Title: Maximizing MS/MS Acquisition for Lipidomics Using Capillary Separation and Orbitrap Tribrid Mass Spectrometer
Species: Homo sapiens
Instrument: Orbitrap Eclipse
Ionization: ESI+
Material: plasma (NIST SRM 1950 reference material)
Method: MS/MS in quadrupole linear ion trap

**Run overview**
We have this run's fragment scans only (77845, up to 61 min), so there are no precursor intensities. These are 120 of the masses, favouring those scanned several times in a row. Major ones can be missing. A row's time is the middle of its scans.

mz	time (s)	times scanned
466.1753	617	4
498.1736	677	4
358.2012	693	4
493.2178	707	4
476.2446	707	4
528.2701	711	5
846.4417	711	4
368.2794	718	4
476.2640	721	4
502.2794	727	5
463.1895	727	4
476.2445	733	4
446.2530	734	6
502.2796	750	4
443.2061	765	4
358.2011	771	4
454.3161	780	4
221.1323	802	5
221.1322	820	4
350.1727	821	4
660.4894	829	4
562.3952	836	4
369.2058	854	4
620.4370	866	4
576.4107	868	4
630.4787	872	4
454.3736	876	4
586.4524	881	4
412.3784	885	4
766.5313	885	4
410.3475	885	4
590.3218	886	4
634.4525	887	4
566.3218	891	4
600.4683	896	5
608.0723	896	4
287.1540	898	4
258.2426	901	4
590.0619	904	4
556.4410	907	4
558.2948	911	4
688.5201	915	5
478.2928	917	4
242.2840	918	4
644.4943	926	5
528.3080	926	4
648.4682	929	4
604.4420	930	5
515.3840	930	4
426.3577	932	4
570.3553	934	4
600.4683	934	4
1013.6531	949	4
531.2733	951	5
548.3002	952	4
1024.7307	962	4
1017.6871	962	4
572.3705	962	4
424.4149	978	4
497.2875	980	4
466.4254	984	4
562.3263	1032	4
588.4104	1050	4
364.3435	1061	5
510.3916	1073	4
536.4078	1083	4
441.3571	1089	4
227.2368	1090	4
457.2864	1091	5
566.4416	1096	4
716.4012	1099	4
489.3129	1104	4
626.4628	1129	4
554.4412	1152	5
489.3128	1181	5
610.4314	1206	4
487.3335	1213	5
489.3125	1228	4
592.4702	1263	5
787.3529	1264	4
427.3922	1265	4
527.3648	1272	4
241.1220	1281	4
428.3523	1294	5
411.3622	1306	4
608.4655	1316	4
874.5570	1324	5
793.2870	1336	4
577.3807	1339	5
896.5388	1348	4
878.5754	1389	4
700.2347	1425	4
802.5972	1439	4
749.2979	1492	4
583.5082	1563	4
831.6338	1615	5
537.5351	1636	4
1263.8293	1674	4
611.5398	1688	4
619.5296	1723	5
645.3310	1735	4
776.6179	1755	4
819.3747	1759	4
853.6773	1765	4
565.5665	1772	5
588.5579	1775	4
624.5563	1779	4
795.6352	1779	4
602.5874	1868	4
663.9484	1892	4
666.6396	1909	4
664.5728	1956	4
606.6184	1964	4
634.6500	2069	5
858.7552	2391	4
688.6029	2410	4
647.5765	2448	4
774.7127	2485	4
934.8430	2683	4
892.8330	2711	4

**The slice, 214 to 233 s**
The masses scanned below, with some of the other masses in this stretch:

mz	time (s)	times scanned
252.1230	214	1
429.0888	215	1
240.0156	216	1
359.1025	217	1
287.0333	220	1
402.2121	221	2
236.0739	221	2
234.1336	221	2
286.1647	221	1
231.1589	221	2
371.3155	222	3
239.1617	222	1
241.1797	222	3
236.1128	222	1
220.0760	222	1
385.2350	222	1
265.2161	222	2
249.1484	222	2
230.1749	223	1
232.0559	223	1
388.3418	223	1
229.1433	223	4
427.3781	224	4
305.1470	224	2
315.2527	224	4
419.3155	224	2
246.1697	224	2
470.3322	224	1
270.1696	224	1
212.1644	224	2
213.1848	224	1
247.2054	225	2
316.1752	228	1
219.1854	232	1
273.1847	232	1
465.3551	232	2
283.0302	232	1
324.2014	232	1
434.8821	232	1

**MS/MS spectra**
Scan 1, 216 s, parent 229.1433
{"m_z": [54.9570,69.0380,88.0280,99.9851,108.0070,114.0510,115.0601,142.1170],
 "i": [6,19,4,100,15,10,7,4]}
Ion formula probably C12H21O4+. This ion alone may not settle the call. Some main peaks are unassigned, so the spectrum may be mixed.

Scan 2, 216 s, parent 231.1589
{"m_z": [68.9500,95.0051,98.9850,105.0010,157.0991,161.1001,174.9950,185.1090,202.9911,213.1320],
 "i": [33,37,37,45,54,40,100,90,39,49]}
Unassigned.

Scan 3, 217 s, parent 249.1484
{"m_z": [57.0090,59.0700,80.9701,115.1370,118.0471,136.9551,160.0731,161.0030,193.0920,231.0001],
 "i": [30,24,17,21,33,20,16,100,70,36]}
Not annotated.

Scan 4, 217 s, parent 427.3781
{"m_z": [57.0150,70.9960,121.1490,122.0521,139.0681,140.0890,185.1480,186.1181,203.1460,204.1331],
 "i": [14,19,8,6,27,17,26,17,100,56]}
Composition C26H51O4+; not identified further. This scan alone may not settle the call. Some main peaks are unassigned, so the spectrum may be mixed.

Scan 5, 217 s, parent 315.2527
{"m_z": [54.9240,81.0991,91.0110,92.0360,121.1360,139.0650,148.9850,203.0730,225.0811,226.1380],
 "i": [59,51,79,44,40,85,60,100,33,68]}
Ion formula probably C18H35O4+. This scan alone may not settle the call. Some main peaks are unassigned, so the spectrum may be mixed.

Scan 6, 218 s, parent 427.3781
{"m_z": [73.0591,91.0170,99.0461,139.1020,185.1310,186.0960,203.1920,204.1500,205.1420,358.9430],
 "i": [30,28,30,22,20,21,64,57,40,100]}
Ion formula probably C26H51O4+. Some main peaks are unassigned, so the spectrum may be mixed.

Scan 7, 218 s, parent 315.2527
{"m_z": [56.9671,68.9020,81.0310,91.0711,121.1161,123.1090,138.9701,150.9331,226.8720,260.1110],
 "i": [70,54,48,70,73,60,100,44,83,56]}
Ion formula probably C18H35O4+. This scan alone may not settle the call. Some main peaks are unassigned, so the spectrum may be mixed.

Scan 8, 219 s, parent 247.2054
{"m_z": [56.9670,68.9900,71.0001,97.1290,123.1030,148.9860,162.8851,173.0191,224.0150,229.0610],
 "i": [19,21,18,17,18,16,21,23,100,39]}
Ion formula probably C17H27O+. May be an in-source fragment. Some main peaks are unassigned, so the spectrum may be mixed.

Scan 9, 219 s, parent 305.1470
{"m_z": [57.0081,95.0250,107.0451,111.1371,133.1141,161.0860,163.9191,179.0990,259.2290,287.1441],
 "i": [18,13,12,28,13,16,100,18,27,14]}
Ion formula probably C14H22N2NaO4+. This scan alone may not settle the call. Some main peaks are unassigned, so the spectrum may be mixed.

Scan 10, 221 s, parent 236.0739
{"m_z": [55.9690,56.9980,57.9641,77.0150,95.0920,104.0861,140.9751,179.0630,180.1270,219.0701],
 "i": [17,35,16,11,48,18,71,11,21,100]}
Ion formula probably C12H14NO2S+.

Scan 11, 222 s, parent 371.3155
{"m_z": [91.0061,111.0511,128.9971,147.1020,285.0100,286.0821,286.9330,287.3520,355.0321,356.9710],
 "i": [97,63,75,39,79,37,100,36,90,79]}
Ion formula probably C22H43O4+. Some main peaks are unassigned, so the spectrum may be mixed.

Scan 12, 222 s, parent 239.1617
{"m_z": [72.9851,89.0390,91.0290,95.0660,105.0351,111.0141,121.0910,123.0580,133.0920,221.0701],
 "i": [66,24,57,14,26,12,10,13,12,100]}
No confident match or formula.

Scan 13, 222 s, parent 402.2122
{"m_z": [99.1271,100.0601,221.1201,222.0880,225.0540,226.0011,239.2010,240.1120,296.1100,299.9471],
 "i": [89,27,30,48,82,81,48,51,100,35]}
Likely siloxane background ion. This scan alone may not settle the call.

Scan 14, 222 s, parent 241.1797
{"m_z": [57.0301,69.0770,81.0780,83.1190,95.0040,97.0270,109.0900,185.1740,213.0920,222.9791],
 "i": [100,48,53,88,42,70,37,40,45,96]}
No annotation.

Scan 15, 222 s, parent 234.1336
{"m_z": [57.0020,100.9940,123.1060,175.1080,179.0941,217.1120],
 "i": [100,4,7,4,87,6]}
Ion formula probably C10H20NO5+. This ion alone may not settle the call. Some main peaks are unassigned, so the spectrum may be mixed.

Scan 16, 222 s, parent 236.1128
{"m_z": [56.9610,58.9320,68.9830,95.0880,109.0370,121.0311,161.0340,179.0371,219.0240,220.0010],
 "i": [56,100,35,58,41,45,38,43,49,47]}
Not annotated.

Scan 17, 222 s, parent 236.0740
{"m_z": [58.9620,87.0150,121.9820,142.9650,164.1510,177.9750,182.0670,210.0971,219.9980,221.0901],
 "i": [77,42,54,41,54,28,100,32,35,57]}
Ion formula probably C12H14NO2S+. Some main peaks are unassigned, so the spectrum may be mixed.

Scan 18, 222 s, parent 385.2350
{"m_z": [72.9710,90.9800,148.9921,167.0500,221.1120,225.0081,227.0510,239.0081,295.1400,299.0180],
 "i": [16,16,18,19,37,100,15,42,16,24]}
Composition C22H34NaO4+; not identified further. This ion alone may not settle the call. Some main peaks are unassigned, so the spectrum may be mixed.

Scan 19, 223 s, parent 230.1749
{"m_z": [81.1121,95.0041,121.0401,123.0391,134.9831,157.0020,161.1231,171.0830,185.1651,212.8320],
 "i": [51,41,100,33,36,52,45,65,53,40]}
Ion formula probably C12H24NO3+. Some main peaks are unassigned, so the spectrum may be mixed.

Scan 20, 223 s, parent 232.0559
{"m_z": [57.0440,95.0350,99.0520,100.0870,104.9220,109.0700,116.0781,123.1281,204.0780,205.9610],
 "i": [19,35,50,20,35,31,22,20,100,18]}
No annotation.

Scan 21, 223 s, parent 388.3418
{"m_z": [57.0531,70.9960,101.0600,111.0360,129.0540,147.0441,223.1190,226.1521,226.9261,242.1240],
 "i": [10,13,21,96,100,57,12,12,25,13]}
Ion formula probably C22H46NO4+.

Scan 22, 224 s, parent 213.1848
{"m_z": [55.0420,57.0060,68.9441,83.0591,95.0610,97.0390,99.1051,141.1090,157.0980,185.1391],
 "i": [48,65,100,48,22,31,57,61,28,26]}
Ion formula probably C13H25O2+. Some main peaks are unassigned, so the spectrum may be mixed.

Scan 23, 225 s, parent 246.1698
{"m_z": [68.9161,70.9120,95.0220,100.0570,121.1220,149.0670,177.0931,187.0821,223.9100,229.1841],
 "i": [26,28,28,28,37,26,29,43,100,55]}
Ion formula probably C12H24NO4+. Some main peaks are unassigned, so the spectrum may be mixed.

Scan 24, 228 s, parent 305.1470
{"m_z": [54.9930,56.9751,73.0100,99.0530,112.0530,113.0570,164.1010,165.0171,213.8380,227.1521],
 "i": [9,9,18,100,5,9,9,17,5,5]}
Ion formula probably C14H22N2NaO4+. This ion alone may not settle the call.
Assigned peaks: 227.1521 = C13H20N2Na+; 165.0171 = C8H5O4+; 113.0570 = C4H10NaO2+; 99.0530 = C2H8N2NaO+

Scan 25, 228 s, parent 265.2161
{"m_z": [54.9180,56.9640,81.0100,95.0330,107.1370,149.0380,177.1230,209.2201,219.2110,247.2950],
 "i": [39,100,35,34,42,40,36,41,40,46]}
Mass differences fit CH2O2 to 219.2110.

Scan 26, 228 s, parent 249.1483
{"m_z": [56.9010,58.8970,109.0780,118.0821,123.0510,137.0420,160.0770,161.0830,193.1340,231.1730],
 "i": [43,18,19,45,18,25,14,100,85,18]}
Ion formula probably C15H21O3+. This ion alone may not settle the call. Some main peaks are unassigned, so the spectrum may be mixed.

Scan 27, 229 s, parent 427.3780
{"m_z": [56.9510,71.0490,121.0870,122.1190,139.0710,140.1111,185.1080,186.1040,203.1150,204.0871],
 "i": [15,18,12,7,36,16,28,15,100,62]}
Composition C26H51O4+; not identified further. This scan alone may not settle the call. Some main peaks are unassigned, so the spectrum may be mixed.

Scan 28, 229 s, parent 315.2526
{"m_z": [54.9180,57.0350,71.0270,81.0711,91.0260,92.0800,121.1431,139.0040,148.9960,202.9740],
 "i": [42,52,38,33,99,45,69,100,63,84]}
Ion formula probably C18H35O4+. This scan alone may not settle the call. Some main peaks are unassigned, so the spectrum may be mixed.

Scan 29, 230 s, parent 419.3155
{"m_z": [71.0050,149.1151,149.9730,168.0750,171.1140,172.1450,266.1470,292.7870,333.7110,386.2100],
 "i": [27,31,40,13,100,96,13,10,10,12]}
Ion formula probably C26H43O4+. Some main peaks are unassigned, so the spectrum may be mixed.

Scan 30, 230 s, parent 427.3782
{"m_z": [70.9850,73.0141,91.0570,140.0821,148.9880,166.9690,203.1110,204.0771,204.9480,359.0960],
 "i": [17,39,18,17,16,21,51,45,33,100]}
Ion formula probably C26H51O4+. This scan alone may not settle the call. Some main peaks are unassigned, so the spectrum may be mixed.

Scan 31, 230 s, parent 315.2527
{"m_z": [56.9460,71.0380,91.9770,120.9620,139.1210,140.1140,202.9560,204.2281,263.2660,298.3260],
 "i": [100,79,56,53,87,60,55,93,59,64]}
Ion formula probably C18H35O4+. This scan alone may not settle the call. Some main peaks are unassigned, so the spectrum may be mixed.

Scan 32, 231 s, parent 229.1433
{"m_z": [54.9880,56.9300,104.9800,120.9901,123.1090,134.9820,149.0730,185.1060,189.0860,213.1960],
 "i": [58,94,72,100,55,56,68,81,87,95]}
Ion formula probably C12H21O4+. This ion alone may not settle the call. Some main peaks are unassigned, so the spectrum may be mixed.

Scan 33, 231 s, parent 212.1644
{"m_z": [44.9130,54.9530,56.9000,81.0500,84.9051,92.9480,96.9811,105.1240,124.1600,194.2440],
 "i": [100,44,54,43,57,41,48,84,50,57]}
Ion formula probably C12H22NO2+.

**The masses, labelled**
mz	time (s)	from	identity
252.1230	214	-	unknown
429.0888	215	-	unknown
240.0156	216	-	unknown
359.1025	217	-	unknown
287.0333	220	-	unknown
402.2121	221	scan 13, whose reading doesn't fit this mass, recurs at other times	unknown (perhaps background, or a peak's tail)
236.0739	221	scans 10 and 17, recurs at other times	tentatively C12H14NO2S+ (perhaps background, or a peak's tail)
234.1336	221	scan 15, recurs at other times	tentatively C10H20NO5+ (the spectrum may be mixed) (perhaps background, or a peak's tail)
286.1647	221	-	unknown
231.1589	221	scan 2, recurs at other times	unknown (perhaps background, or a peak's tail)
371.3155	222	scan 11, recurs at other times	tentatively C22H43O4+ (the spectrum may be mixed) (perhaps background, or a peak's tail)
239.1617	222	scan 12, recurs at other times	unknown (perhaps background, or a peak's tail)
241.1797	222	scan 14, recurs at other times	unknown (perhaps background, or a peak's tail)
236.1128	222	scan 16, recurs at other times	unknown (perhaps background, or a peak's tail)
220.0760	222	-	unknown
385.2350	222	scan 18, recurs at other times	probably C22H34NaO4+ (the spectrum may be mixed) (perhaps background, or a peak's tail)
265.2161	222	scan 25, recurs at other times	unknown (perhaps background, or a peak's tail)
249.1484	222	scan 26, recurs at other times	tentatively C15H21O3+ (the spectrum may be mixed) (perhaps background, or a peak's tail)
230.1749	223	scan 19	tentatively C12H24NO3+ (the spectrum may be mixed)
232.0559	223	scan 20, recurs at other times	unknown (perhaps background, or a peak's tail)
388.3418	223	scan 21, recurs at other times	tentatively C22H46NO4+ (perhaps background, or a peak's tail)
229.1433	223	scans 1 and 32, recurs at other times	tentatively C12H21O4+ (the spectrum may be mixed) (perhaps background, or a peak's tail)
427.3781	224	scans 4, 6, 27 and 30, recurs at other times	probably C26H51O4+ (the spectrum may be mixed) (perhaps background, or a peak's tail)
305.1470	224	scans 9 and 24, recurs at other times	tentatively C14H22N2NaO4+ (the spectrum may be mixed) (perhaps background, or a peak's tail)
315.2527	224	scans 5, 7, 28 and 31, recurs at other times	tentatively C18H35O4+ (the spectrum may be mixed) (perhaps background, or a peak's tail)
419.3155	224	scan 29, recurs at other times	tentatively C26H43O4+ (the spectrum may be mixed) (perhaps background, or a peak's tail)
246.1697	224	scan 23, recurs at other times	tentatively C12H24NO4+ (the spectrum may be mixed) (perhaps background, or a peak's tail)
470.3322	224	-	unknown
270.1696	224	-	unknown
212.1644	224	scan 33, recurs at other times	tentatively C12H22NO2+ (perhaps background, or a peak's tail)
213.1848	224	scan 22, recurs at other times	tentatively C13H25O2+ (the spectrum may be mixed) (perhaps background, or a peak's tail)
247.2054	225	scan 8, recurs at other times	tentatively C17H27O+ (the spectrum may be mixed) (perhaps background, or a peak's tail)
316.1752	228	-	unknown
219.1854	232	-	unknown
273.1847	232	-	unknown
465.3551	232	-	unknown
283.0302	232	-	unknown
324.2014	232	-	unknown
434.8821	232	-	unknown